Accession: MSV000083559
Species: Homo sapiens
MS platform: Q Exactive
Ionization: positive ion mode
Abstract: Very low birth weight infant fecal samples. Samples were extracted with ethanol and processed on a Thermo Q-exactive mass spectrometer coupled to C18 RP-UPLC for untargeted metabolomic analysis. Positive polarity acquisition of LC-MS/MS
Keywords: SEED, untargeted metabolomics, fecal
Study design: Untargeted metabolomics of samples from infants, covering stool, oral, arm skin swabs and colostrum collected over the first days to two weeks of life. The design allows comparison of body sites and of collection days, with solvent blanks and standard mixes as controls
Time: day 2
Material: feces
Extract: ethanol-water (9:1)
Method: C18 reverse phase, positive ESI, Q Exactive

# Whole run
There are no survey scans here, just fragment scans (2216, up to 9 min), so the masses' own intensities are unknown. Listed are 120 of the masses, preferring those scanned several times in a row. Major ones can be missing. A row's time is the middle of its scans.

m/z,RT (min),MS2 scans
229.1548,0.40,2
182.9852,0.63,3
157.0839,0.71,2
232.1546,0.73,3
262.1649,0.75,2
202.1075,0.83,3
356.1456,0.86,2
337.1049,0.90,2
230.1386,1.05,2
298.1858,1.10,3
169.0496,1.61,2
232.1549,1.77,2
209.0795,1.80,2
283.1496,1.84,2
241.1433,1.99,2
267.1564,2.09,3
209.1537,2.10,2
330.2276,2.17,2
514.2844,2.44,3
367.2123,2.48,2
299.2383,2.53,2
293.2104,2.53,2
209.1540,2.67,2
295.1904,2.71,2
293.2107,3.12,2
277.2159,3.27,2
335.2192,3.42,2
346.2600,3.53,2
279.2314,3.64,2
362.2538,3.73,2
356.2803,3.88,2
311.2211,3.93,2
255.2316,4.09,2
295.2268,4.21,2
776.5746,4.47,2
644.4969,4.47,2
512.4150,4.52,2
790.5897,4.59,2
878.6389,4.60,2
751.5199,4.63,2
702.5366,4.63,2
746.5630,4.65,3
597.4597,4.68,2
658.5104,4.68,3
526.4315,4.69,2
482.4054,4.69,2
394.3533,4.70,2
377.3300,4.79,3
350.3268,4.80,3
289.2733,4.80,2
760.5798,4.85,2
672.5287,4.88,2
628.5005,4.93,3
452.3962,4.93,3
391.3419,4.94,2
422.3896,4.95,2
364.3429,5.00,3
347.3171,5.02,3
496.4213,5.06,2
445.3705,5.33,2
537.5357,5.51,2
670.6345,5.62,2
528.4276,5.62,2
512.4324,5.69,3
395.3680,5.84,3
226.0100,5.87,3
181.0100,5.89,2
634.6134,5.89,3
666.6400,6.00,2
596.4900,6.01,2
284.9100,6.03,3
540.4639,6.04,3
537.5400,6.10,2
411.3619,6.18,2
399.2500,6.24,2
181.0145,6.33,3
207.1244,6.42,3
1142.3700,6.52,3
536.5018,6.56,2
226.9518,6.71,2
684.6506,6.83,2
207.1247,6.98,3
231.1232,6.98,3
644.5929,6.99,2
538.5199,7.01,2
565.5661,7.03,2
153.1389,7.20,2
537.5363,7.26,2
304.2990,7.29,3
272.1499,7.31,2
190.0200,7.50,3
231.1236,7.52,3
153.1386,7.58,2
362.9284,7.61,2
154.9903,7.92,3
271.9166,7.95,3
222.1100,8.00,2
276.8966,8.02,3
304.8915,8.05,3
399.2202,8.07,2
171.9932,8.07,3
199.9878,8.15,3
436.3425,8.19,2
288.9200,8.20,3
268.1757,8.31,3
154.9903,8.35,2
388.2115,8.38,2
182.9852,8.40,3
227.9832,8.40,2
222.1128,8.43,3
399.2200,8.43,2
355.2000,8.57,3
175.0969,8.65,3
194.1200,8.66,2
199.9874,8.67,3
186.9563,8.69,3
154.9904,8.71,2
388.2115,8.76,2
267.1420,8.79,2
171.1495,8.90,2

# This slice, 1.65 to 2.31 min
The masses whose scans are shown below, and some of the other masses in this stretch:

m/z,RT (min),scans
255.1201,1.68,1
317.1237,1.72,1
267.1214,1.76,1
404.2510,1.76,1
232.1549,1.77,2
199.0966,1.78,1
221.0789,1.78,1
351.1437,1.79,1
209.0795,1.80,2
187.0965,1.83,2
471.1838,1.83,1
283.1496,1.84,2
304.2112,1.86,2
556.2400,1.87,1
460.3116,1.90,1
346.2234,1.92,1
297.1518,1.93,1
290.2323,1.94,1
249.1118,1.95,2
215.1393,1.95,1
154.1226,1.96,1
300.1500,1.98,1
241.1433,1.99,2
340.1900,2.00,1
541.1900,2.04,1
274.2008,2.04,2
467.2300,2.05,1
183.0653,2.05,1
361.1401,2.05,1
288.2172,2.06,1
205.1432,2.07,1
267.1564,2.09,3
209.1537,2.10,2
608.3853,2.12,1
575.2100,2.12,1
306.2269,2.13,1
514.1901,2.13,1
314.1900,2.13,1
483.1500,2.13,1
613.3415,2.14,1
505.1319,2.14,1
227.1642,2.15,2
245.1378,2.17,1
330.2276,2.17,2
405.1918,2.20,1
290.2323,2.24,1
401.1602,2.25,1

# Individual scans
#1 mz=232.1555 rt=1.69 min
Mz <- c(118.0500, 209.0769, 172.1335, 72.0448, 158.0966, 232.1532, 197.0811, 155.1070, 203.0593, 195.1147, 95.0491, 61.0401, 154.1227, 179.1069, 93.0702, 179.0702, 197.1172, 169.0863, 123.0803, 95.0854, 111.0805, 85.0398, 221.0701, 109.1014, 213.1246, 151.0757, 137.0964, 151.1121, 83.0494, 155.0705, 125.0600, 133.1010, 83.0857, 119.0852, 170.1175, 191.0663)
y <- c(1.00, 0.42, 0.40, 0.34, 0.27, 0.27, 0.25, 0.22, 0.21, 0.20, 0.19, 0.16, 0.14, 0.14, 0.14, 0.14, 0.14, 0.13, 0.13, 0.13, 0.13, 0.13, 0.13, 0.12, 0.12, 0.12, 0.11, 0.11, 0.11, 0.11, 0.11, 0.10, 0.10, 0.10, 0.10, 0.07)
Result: Best ion formula, uncertain: C11H22NO4+.
Peaks:
  83.0494 = C5H7O+
  83.0857 = C6H11+
  93.0702 = C7H9+
  95.0491 = C6H7O+
  95.0854 = C7H11+
  109.1014 = C8H13+
  111.0805 = C7H11O+
  119.0852 = C9H11+
  123.0803 = C8H11O+
  125.0600 = C7H9O2+
  133.1010 = C10H13+
  137.0964 = C9H13O+
  151.0757 = C9H11O2+
  151.1121 = C10H15O+
  154.1227 = C9H16NO+ (C2H6O3 lost)
  155.0705 = C8H11O3+
  155.1070 = C9H15O2+ (C2H7NO2 lost)
  169.0863 = C9H13O3+
  170.1175 = C9H16NO2+ (C2H6O2 lost)
  172.1335 = C9H18NO2+ (C2H4O2 lost)
  179.1069 = C11H15O2+ (2 H2O + NH3 lost)
  197.1172 = C11H17O3+ (H2O + NH3 lost)
  232.1532 = C11H22NO4+ (precursor)

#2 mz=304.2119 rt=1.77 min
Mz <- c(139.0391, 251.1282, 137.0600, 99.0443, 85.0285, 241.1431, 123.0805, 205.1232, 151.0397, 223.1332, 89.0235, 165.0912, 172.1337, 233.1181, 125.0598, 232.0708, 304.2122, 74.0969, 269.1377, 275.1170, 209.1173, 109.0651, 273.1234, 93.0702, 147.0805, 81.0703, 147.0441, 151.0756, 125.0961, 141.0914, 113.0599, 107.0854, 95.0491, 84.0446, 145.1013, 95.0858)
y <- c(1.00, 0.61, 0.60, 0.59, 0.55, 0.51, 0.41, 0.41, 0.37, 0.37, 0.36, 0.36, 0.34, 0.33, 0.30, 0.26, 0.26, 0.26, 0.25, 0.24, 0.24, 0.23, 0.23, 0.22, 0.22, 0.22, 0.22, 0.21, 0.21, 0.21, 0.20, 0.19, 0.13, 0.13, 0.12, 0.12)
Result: Best ion formula, uncertain: C15H30NO5+. This ion alone may not settle the call.
Peaks:
  74.0969 = C4H12N+
  81.0703 = C6H9+
  84.0446 = C4H6NO+
  85.0285 = C4H5O2+
  89.0235 = C3H5O3+
  93.0702 = C7H9+
  95.0491 = C6H7O+
  95.0858 = C7H11+
  99.0443 = C5H7O2+
  107.0854 = C8H11+
  109.0651 = C7H9O+
  113.0599 = C6H9O2+
  123.0805 = C8H11O+
  125.0598 = C7H9O2+
  125.0961 = C8H13O+
  137.0600 = C8H9O2+
  139.0391 = C7H7O3+
  141.0914 = C8H13O2+
  145.1013 = C11H13+
  147.0441 = C9H7O2+
  147.0805 = C10H11O+
  151.0397 = C8H7O3+
  151.0756 = C9H11O2+
  165.0912 = C10H13O2+
  172.1337 = C9H18NO2+
  205.1232 = C13H17O2+
  209.1173 = C12H17O3+
  223.1332 = C13H19O3+
  241.1431 = C13H21O4+
  304.2122 = C15H30NO5+ (precursor)

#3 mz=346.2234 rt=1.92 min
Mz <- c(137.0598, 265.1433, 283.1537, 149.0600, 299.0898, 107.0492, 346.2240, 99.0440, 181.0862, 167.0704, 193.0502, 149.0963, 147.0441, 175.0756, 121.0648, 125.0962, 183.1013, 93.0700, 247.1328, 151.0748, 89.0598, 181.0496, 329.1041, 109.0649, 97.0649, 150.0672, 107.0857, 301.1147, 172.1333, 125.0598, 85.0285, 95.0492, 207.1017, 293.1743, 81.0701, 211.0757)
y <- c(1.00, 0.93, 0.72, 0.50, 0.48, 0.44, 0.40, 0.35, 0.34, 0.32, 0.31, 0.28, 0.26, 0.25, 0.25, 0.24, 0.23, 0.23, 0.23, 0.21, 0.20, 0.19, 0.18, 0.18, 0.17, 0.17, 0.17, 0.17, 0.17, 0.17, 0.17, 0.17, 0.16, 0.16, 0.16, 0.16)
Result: Likely metal adduct ion.

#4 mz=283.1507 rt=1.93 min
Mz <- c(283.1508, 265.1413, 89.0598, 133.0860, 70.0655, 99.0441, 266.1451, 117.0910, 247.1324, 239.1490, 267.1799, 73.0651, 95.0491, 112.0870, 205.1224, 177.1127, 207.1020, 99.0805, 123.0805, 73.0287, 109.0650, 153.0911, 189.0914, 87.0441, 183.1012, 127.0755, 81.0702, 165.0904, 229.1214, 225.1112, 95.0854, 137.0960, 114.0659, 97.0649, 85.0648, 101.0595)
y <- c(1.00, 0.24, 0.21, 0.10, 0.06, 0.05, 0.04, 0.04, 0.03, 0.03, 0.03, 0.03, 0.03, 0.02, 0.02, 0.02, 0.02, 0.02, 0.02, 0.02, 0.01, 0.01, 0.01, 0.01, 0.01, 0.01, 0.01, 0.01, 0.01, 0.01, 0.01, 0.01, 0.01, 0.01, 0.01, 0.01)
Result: Losses from the precursor: H2O to 265.1413. Ranked ion formulas (unconfirmed): C10H23N2O7+ 0.76. The first would be C10H22N2O7 as [M+H]+. Under C10H23N2O7+: assigned product ions: 265.1413 C10H21N2O6+, 177.1127 C8H17O4+, 153.0911 C9H13O2+, 137.0960 C9H13O+, 133.0860 C6H13O3+, 127.0755 C7H11O2+, 123.0805 C8H11O+, 117.0910 C6H13O2+, 109.0650 C7H9O+, 101.0595 C5H9O2+, 99.0805 C6H11O+, 99.0441 C5H7O2+, 97.0649 C6H9O+, 95.0854 C7H11+, 95.0491 C6H7O+, 89.0598 C4H9O2+, 87.0441 C4H7O2+, 85.0648 C5H9O+, 81.0702 C6H9+, 73.0651 C4H9O+, 73.0287 C3H5O2+, 70.0655 C4H8N+.

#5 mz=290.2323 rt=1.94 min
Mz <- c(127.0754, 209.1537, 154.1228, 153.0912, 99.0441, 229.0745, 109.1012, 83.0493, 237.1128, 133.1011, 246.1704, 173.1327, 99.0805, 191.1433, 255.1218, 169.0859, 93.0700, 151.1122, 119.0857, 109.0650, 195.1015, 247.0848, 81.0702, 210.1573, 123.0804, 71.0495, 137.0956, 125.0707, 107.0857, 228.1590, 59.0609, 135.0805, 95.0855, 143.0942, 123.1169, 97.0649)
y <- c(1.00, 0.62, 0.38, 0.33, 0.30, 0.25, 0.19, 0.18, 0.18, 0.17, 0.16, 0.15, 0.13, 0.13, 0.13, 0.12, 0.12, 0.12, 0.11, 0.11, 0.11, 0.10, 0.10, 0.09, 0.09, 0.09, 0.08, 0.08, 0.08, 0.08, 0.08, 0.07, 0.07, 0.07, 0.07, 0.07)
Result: Best ion formula, uncertain: C15H32NO4+.
Peaks:
  71.0495 = C4H7O+
  81.0702 = C6H9+
  83.0493 = C5H7O+
  93.0700 = C7H9+
  95.0855 = C7H11+
  97.0649 = C6H9O+
  99.0441 = C5H7O2+
  99.0805 = C6H11O+
  107.0857 = C8H11+
  109.0650 = C7H9O+
  109.1012 = C8H13+
  119.0857 = C9H11+
  123.0804 = C8H11O+
  123.1169 = C9H15+
  127.0754 = C7H11O2+
  133.1011 = C10H13+
  135.0805 = C9H11O+
  137.0956 = C9H13O+
  151.1122 = C10H15O+
  153.0912 = C9H13O2+
  154.1228 = C9H16NO+
  173.1327 = C13H17+
  191.1433 = C13H19O+
  209.1537 = C13H21O2+
  228.1590 = C12H22NO3+
  246.1704 = C12H24NO4+ (C3H8 lost)

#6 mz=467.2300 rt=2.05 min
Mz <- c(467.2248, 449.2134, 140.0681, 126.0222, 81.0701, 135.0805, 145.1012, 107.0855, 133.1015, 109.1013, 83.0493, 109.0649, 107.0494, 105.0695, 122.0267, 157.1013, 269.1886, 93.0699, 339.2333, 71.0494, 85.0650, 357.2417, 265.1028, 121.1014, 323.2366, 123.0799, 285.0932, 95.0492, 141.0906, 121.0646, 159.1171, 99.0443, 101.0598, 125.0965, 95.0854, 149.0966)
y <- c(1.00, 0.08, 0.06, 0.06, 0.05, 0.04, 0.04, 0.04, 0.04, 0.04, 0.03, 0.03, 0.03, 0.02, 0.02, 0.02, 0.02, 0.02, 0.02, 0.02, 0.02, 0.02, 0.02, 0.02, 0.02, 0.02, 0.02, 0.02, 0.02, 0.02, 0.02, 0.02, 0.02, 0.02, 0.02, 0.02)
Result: Low-mass fragments fit 159.1171 C12H15+, 157.1013 C12H13+, 149.0966 C10H13O+, 145.1012 C11H13+, 133.1015 C10H13+, 125.0965 C8H13O+, 121.1014 C9H13+, 109.1013 C8H13+, 107.0855 C8H11+, 105.0695 C8H9+, 95.0854 C7H11+, 93.0699 C7H9+, 81.0701 C6H9+, 71.0494 C4H7O+.

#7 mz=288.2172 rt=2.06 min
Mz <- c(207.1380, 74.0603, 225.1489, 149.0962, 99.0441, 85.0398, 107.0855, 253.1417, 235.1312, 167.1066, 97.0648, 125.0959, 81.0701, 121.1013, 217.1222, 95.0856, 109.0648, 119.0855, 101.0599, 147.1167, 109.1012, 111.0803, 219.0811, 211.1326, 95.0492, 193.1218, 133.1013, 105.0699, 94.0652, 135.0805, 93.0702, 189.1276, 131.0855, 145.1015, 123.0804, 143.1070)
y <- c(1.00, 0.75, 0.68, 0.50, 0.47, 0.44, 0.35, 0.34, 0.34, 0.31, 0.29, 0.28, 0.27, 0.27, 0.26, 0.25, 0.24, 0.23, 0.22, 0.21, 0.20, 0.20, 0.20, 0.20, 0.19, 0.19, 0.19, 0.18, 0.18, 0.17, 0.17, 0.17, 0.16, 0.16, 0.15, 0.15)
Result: Best ion formula, uncertain: C15H30NO4+. This scan alone may not settle the call.
Peaks:
  81.0701 = C6H9+
  93.0702 = C7H9+
  95.0492 = C6H7O+
  95.0856 = C7H11+
  97.0648 = C6H9O+
  99.0441 = C5H7O2+
  101.0599 = C5H9O2+
  105.0699 = C8H9+
  107.0855 = C8H11+
  109.0648 = C7H9O+
  109.1012 = C8H13+
  111.0803 = C7H11O+
  119.0855 = C9H11+
  121.1013 = C9H13+
  123.0804 = C8H11O+
  125.0959 = C8H13O+
  131.0855 = C10H11+
  133.1013 = C10H13+
  135.0805 = C9H11O+
  143.1070 = C8H15O2+
  145.1015 = C11H13+
  147.1167 = C11H15+
  149.0962 = C10H13O+
  189.1276 = C13H17O+
  193.1218 = C12H17O2+
  207.1380 = C13H19O2+
  211.1326 = C12H19O3+
  225.1489 = C13H21O3+

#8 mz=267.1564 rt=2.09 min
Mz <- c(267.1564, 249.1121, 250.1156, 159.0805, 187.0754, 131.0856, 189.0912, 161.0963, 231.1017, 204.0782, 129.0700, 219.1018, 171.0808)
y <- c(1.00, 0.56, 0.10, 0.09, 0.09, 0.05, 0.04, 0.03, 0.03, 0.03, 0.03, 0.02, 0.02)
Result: Best ion formula, uncertain: C13H24NaO4+. This scan alone may not settle the call.

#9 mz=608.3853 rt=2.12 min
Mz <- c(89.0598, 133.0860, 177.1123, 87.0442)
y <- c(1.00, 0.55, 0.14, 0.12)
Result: Level 3: C26H54O14 | [M+NH4]+ | HO-PEG13-OH or isomer | OCCOCCOCCOCCOCCOCCOCCOCCOCCOCCOCCOCCOCCO.
Peaks:
  87.0442 = C4H7O2+
  89.0598 = C4H9O2+
  133.0860 = C6H13O3+
  177.1123 = C8H17O4+

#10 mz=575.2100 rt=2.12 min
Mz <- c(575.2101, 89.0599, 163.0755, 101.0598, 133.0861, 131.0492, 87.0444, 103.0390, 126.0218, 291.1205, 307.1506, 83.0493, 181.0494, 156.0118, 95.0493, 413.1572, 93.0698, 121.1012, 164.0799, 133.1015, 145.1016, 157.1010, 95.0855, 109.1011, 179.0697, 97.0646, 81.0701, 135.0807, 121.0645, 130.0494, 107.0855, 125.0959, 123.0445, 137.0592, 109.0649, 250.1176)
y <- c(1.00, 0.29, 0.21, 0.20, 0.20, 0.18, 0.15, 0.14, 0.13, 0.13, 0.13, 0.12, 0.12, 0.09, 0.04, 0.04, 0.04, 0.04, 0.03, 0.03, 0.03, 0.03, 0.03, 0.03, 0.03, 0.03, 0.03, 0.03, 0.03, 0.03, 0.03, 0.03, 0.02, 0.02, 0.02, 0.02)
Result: Tentatively Lyoniside, COc1cc(C2c3c(cc(OC)c(O)c3OC)CC(CO)C2COC2OCC(O)C(O)C2O)cc(OC)c1O or a related isomer (C27H36O12, [M+Na]+).
Peaks:
  81.0701 = C6H9+
  83.0493 = C5H7O+
  87.0444 = C4H7O2+
  89.0599 = C4H9O2+
  93.0698 = C7H9+
  95.0493 = C6H7O+
  95.0855 = C7H11+
  97.0646 = C6H9O+
  101.0598 = C5H9O2+
  103.0390 = C4H7O3+
  107.0855 = C8H11+
  109.0649 = C7H9O+
  109.1011 = C8H13+
  121.0645 = C8H9O+
  121.1012 = C9H13+
  123.0445 = C7H7O2+
  125.0959 = C8H13O+
  131.0492 = C9H7O+
  133.0861 = C6H13O3+
  133.1015 = C10H13+
  135.0807 = C9H11O+
  137.0592 = C8H9O2+
  145.1016 = C11H13+
  157.1010 = C12H13+
  163.0755 = C10H11O2+
  179.0697 = C10H11O3+
  181.0494 = C9H9O4+
  291.1205 = C14H20NaO5+
  307.1506 = C15H24NaO5+
  413.1572 = C21H26NaO7+
  575.2101 = C27H36NaO12+ (precursor)
Ranked candidates for C27H36O12 [M+Na]+:
  Lyoniside, COc1cc(C2c3c(cc(OC)c(O)c3OC)CC(CO)C2COC2OCC(O)C(O)C2O)cc(OC)c1O, p=17%
  none of these, p=83%

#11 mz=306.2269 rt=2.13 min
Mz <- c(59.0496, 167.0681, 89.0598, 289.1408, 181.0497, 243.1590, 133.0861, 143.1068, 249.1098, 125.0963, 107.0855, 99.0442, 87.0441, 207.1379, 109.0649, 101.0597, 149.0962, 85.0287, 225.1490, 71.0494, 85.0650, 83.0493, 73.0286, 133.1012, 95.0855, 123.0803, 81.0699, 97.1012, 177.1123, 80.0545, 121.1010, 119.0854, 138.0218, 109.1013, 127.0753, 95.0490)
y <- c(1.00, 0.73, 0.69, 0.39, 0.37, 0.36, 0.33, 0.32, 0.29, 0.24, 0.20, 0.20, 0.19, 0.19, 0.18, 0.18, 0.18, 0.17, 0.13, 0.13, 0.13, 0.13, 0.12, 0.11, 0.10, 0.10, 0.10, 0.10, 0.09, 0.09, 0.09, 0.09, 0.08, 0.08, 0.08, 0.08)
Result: Likely formula C15H28O5 ([M+NH4]+, ion C15H32NO5+).
Peaks:
  59.0496 = C3H7O+
  71.0494 = C4H7O+
  73.0286 = C3H5O2+
  81.0699 = C6H9+
  83.0493 = C5H7O+
  85.0287 = C4H5O2+
  85.0650 = C5H9O+
  87.0441 = C4H7O2+
  89.0598 = C4H9O2+
  95.0490 = C6H7O+
  95.0855 = C7H11+
  97.1012 = C7H13+
  99.0442 = C5H7O2+
  101.0597 = C5H9O2+
  107.0855 = C8H11+
  109.0649 = C7H9O+
  109.1013 = C8H13+
  119.0854 = C9H11+
  121.1010 = C9H13+
  123.0803 = C8H11O+
  125.0963 = C8H13O+
  127.0753 = C7H11O2+
  133.0861 = C6H13O3+
  133.1012 = C10H13+
  143.1068 = C8H15O2+
  149.0962 = C10H13O+
  177.1123 = C8H17O4+
  207.1379 = C13H19O2+
  225.1490 = C13H21O3+
  243.1590 = C13H23O4+

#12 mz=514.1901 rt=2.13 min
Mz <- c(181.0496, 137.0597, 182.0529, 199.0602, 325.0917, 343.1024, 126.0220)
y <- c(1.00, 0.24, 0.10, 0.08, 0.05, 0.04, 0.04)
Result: Tentatively COc1cc(CO)ccc1OC1OC(COC(=O)c2cc(OC)c(O)c(OC)c2)C(O)C(O)C1O or a related isomer (C23H28O12, [M+NH4]+). Class: Tannins.
Peaks:
  137.0597 = C8H9O2+
  181.0496 = C9H9O4+
  199.0602 = C9H11O5+
  325.0917 = C15H17O8+
  343.1024 = C15H19O9+

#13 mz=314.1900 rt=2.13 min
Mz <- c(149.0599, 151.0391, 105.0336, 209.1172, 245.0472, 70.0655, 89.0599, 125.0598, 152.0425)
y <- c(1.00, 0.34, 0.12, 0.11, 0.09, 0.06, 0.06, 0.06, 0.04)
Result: Low-mass fragments fit 89.0599 C4H9O2+, 70.0655 C4H8N+.

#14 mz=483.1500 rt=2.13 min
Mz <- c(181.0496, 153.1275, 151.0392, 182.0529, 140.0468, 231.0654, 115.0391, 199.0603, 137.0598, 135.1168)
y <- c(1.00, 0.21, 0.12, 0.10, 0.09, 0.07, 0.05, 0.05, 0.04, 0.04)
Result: Likely formula C22H26O12 ([M+H]+, ion C22H27O12+). Class: Tannins.
Peaks:
  115.0391 = C5H7O3+
  135.1168 = C10H15+
  137.0598 = C8H9O2+
  151.0392 = C8H7O3+
  153.1275 = C10H17O+
  181.0496 = C9H9O4+
  199.0603 = C9H11O5+
  231.0654 = C13H11O4+
Ranked candidates for C22H26O12 [M+H]+:
  COc1cc(OC2OC(COC(=O)c3cc(OC)c(O)c(OC)c3)C(O)C(O)C2O)ccc1O, p=13%
  4-Hydroxy-2-methoxyphenol 1-O-(6-O-syringoyl)glucoside, COc1cc(O)ccc1OC1OC(COC(=O)c2cc(OC)c(O)c(OC)c2)C(O)C(O)C1O, p=7%
  none of these, p=80%

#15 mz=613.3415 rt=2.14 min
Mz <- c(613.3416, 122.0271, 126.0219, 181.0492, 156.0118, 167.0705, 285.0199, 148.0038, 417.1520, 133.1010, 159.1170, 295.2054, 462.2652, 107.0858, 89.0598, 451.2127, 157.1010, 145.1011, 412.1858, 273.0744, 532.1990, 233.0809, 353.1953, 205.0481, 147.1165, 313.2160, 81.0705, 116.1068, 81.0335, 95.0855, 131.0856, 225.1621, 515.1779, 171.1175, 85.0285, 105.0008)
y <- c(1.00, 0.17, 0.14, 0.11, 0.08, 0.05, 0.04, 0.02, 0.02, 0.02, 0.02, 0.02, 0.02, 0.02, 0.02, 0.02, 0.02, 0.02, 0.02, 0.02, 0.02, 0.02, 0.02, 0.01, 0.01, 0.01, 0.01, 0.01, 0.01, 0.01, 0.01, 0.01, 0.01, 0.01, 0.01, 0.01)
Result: Comes out with scan 9, and the two masses fit one molecule, C26H54O14, as [M+NH4]+ there and [M+Na]+ here. So this ion is probably C26H54NaO14+.

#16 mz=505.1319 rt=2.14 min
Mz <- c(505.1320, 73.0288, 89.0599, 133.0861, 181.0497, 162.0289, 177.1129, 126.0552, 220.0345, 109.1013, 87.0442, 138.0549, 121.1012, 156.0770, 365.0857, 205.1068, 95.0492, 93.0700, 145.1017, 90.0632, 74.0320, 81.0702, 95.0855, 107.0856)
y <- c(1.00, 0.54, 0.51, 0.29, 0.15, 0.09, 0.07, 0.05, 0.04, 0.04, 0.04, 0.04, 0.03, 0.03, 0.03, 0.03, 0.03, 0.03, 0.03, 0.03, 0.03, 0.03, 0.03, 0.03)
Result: Elutes with scan 14, and the two masses fit one molecule, C22H26O12, as [M+H]+ there and [M+Na]+ here. Tentatively 4-Hydroxy-2-methoxyphenol 1-O-(6-O-syringoyl)glucoside, COc1cc(O)ccc1OC1OC(COC(=O)c2cc(OC)c(O)c(OC)c2)C(O)C(O)C1O or a related isomer (C22H26O12, [M+Na]+). Class: Tannins.
Peaks:
  73.0288 = C3H5O2+
  81.0702 = C6H9+
  87.0442 = C4H7O2+
  89.0599 = C4H9O2+
  93.0700 = C7H9+
  95.0492 = C6H7O+
  95.0855 = C7H11+
  107.0856 = C8H11+
  109.1013 = C8H13+
  121.1012 = C9H13+
  133.0861 = C6H13O3+
  145.1017 = C11H13+
  162.0289 = C7H7NaO3+•
  177.1129 = C8H17O4+
  181.0497 = C9H9O4+
  205.1068 = C9H17O5+
  505.1320 = C22H26NaO12+ (precursor)
Ranked candidates for C22H26O12 [M+Na]+:
  4-Hydroxy-2-methoxyphenol 1-O-(6-O-syringoyl)glucoside, COc1cc(O)ccc1OC1OC(COC(=O)c2cc(OC)c(O)c(OC)c2)C(O)C(O)C1O, p=18%
  COc1cc(OC2OC(COC(=O)c3cc(OC)c(O)c(OC)c3)C(O)C(O)C2O)ccc1O, p=12%
  none of these, p=70%

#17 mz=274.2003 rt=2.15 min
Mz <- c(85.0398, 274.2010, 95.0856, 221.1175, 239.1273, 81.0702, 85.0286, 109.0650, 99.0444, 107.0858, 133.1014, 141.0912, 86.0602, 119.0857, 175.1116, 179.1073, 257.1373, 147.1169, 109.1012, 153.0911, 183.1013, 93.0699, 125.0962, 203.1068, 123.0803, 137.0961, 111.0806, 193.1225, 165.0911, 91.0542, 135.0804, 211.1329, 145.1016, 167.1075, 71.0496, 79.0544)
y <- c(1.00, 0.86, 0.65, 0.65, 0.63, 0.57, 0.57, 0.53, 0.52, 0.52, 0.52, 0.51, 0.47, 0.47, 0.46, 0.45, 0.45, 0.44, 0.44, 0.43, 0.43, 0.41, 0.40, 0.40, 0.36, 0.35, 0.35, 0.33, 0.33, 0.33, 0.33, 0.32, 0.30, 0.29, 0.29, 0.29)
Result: Best ion formula, uncertain: C14H28NO4+. This scan alone may not settle the call.
Peaks:
  71.0496 = C4H7O+
  79.0544 = C6H7+
  81.0702 = C6H9+
  85.0286 = C4H5O2+
  86.0602 = C4H8NO+
  91.0542 = C7H7+
  93.0699 = C7H9+
  95.0856 = C7H11+
  99.0444 = C5H7O2+
  107.0858 = C8H11+
  109.0650 = C7H9O+
  109.1012 = C8H13+
  111.0806 = C7H11O+
  119.0857 = C9H11+
  123.0803 = C8H11O+
  125.0962 = C8H13O+
  133.1014 = C10H13+
  135.0804 = C9H11O+
  137.0961 = C9H13O+
  141.0912 = C8H13O2+
  145.1016 = C11H13+
  147.1169 = C11H15+
  175.1116 = C12H15O+
  179.1073 = C11H15O2+
  193.1225 = C12H17O2+
  211.1329 = C12H19O3+
  274.2010 = C14H28NO4+ (precursor)

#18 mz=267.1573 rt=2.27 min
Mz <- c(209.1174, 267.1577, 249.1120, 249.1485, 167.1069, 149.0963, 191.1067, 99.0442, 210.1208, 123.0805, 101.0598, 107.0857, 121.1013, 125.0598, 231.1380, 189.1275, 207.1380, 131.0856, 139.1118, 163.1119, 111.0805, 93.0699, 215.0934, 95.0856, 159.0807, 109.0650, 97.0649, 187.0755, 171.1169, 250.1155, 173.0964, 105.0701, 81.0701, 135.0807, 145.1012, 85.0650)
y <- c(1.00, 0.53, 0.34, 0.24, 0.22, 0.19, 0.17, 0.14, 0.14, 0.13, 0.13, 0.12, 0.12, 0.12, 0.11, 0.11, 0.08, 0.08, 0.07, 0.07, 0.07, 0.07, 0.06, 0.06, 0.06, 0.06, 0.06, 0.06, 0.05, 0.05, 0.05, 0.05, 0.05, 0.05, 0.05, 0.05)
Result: Likely formula C15H22O4 ([M+H]+, ion C15H23O4+).
Peaks:
  81.0701 = C6H9+
  85.0650 = C5H9O+
  93.0699 = C7H9+
  95.0856 = C7H11+
  97.0649 = C6H9O+
  99.0442 = C5H7O2+
  101.0598 = C5H9O2+
  105.0701 = C8H9+
  107.0857 = C8H11+
  109.0650 = C7H9O+
  111.0805 = C7H11O+
  121.1013 = C9H13+
  123.0805 = C8H11O+
  125.0598 = C7H9O2+
  131.0856 = C10H11+
  135.0807 = C9H11O+
  139.1118 = C9H15O+
  145.1012 = C11H13+
  149.0963 = C10H13O+
  163.1119 = C11H15O+
  167.1069 = C10H15O2+
  171.1169 = C13H15+
  173.0964 = C12H13O+
  187.0755 = C12H11O2+
  189.1275 = C13H17O+ (C2H6O3 lost)
  191.1067 = C12H15O2+ (C3H8O2 lost)
  207.1380 = C13H19O2+ (C2H4O2 lost)
  209.1174 = C12H17O3+ (C3H6O lost)
  231.1380 = C15H19O2+ (2 H2O lost)
  249.1485 = C15H21O3+ (H2O lost)
  267.1577 = C15H23O4+ (precursor)

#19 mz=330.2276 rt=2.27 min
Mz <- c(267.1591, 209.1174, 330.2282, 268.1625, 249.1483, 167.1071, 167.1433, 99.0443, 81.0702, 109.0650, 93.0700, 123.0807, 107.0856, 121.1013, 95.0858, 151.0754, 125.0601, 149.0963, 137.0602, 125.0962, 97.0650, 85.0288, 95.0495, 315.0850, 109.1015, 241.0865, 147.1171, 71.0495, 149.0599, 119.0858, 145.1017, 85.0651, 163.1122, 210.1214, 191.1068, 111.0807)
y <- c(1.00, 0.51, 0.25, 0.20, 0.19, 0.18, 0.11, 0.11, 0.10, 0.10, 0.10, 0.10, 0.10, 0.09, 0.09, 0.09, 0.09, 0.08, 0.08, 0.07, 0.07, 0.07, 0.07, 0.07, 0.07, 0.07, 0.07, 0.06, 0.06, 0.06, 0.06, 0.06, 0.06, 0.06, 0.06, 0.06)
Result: Likely formula C17H28O5 ([M+NH4]+, ion C17H32NO5+).
Peaks:
  71.0495 = C4H7O+
  81.0702 = C6H9+
  85.0288 = C4H5O2+
  85.0651 = C5H9O+
  93.0700 = C7H9+
  95.0495 = C6H7O+
  95.0858 = C7H11+
  97.0650 = C6H9O+
  99.0443 = C5H7O2+
  107.0856 = C8H11+
  109.0650 = C7H9O+
  109.1015 = C8H13+
  111.0807 = C7H11O+
  119.0858 = C9H11+
  121.1013 = C9H13+
  123.0807 = C8H11O+
  125.0601 = C7H9O2+
  125.0962 = C8H13O+
  137.0602 = C8H9O2+
  145.1017 = C11H13+
  147.1171 = C11H15+
  149.0599 = C9H9O2+
  149.0963 = C10H13O+
  151.0754 = C9H11O2+
  163.1122 = C11H15O+
  167.1071 = C10H15O2+
  167.1433 = C11H19O+
  249.1483 = C15H21O3+
  267.1591 = C15H23O4+
  330.2282 = C17H32NO5+ (precursor)
Ranked candidates for C17H28O5 [M+NH4]+:
  Arteether, CCOC1OC2OC3(C)CCC4C(C)CCC(C1C)C24OO3, p=22%
  none of these, p=78%

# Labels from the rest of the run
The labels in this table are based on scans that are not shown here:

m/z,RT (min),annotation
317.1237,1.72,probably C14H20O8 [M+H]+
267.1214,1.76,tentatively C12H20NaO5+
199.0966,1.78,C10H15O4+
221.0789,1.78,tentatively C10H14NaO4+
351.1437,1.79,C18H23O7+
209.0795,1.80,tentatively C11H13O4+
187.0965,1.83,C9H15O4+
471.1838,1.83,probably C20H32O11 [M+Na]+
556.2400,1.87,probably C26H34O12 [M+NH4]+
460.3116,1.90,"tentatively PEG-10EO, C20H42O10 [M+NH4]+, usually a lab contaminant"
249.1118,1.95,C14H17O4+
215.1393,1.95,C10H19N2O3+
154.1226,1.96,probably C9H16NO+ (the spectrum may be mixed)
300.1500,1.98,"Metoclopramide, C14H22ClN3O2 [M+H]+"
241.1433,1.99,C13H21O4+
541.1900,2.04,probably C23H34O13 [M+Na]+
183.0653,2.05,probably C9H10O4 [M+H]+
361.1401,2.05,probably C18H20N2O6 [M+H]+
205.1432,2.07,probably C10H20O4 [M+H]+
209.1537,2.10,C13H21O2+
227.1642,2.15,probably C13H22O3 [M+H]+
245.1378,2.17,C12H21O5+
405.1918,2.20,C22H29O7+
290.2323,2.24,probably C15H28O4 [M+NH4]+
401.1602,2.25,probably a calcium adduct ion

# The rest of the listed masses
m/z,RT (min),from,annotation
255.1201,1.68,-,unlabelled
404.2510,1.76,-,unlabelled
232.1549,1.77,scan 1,tentatively C11H22NO4+
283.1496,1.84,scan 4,unlabelled
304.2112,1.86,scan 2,tentatively C15H30NO5+
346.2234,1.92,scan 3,probably a metal adduct ion
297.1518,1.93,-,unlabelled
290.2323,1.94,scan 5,tentatively C15H32NO4+
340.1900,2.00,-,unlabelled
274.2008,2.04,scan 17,tentatively C14H28NO4+
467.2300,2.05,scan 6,unlabelled
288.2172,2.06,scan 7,tentatively C15H30NO4+
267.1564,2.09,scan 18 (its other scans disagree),probably C15H22O4 [M+H]+
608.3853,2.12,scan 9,"tentatively HO-PEG13-OH or an isomer, C26H54O14 [M+NH4]+, usually a lab contaminant"
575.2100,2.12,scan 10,"tentatively Lyoniside or an isomer, C27H36O12 [M+Na]+"
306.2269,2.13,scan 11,probably C15H28O5 [M+NH4]+
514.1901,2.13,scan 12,"tentatively COc1cc(CO)ccc1OC1OC(COC(=O)c2cc(OC)c(O)c(OC)c2)C(O)C(O)C1O or an isomer, C23H28O12 [M+NH4]+"
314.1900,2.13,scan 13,unlabelled
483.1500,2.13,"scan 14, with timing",probably [M+H]+ of the molecule that gives 505.1319 (C22H26O12)
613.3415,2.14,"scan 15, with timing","probably [M+Na]+ of the molecule that gives 608.3853 (tentatively HO-PEG13-OH or an isomer), usually a lab contaminant"
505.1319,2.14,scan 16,"tentatively 4-Hydroxy-2-methoxyphenol 1-O-(6-O-syringoyl)glucoside or an isomer, C22H26O12 [M+Na]+"
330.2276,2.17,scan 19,probably C17H28O5 [M+NH4]+

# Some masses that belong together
- At 2.12 min, 2 masses probably come from one molecule, tentatively HO-PEG13-OH or an isomer (C26H54O14), usually a lab contaminant: 608.3853 [M+NH4]+ and 613.3415 [M+Na]+.
- At 2.14 min, 2 masses probably come from one molecule, tentatively 4-Hydroxy-2-methoxyphenol 1-O-(6-O-syringoyl)glucoside or an isomer (C22H26O12): 505.1319 [M+Na]+ and 483.1500 [M+H]+.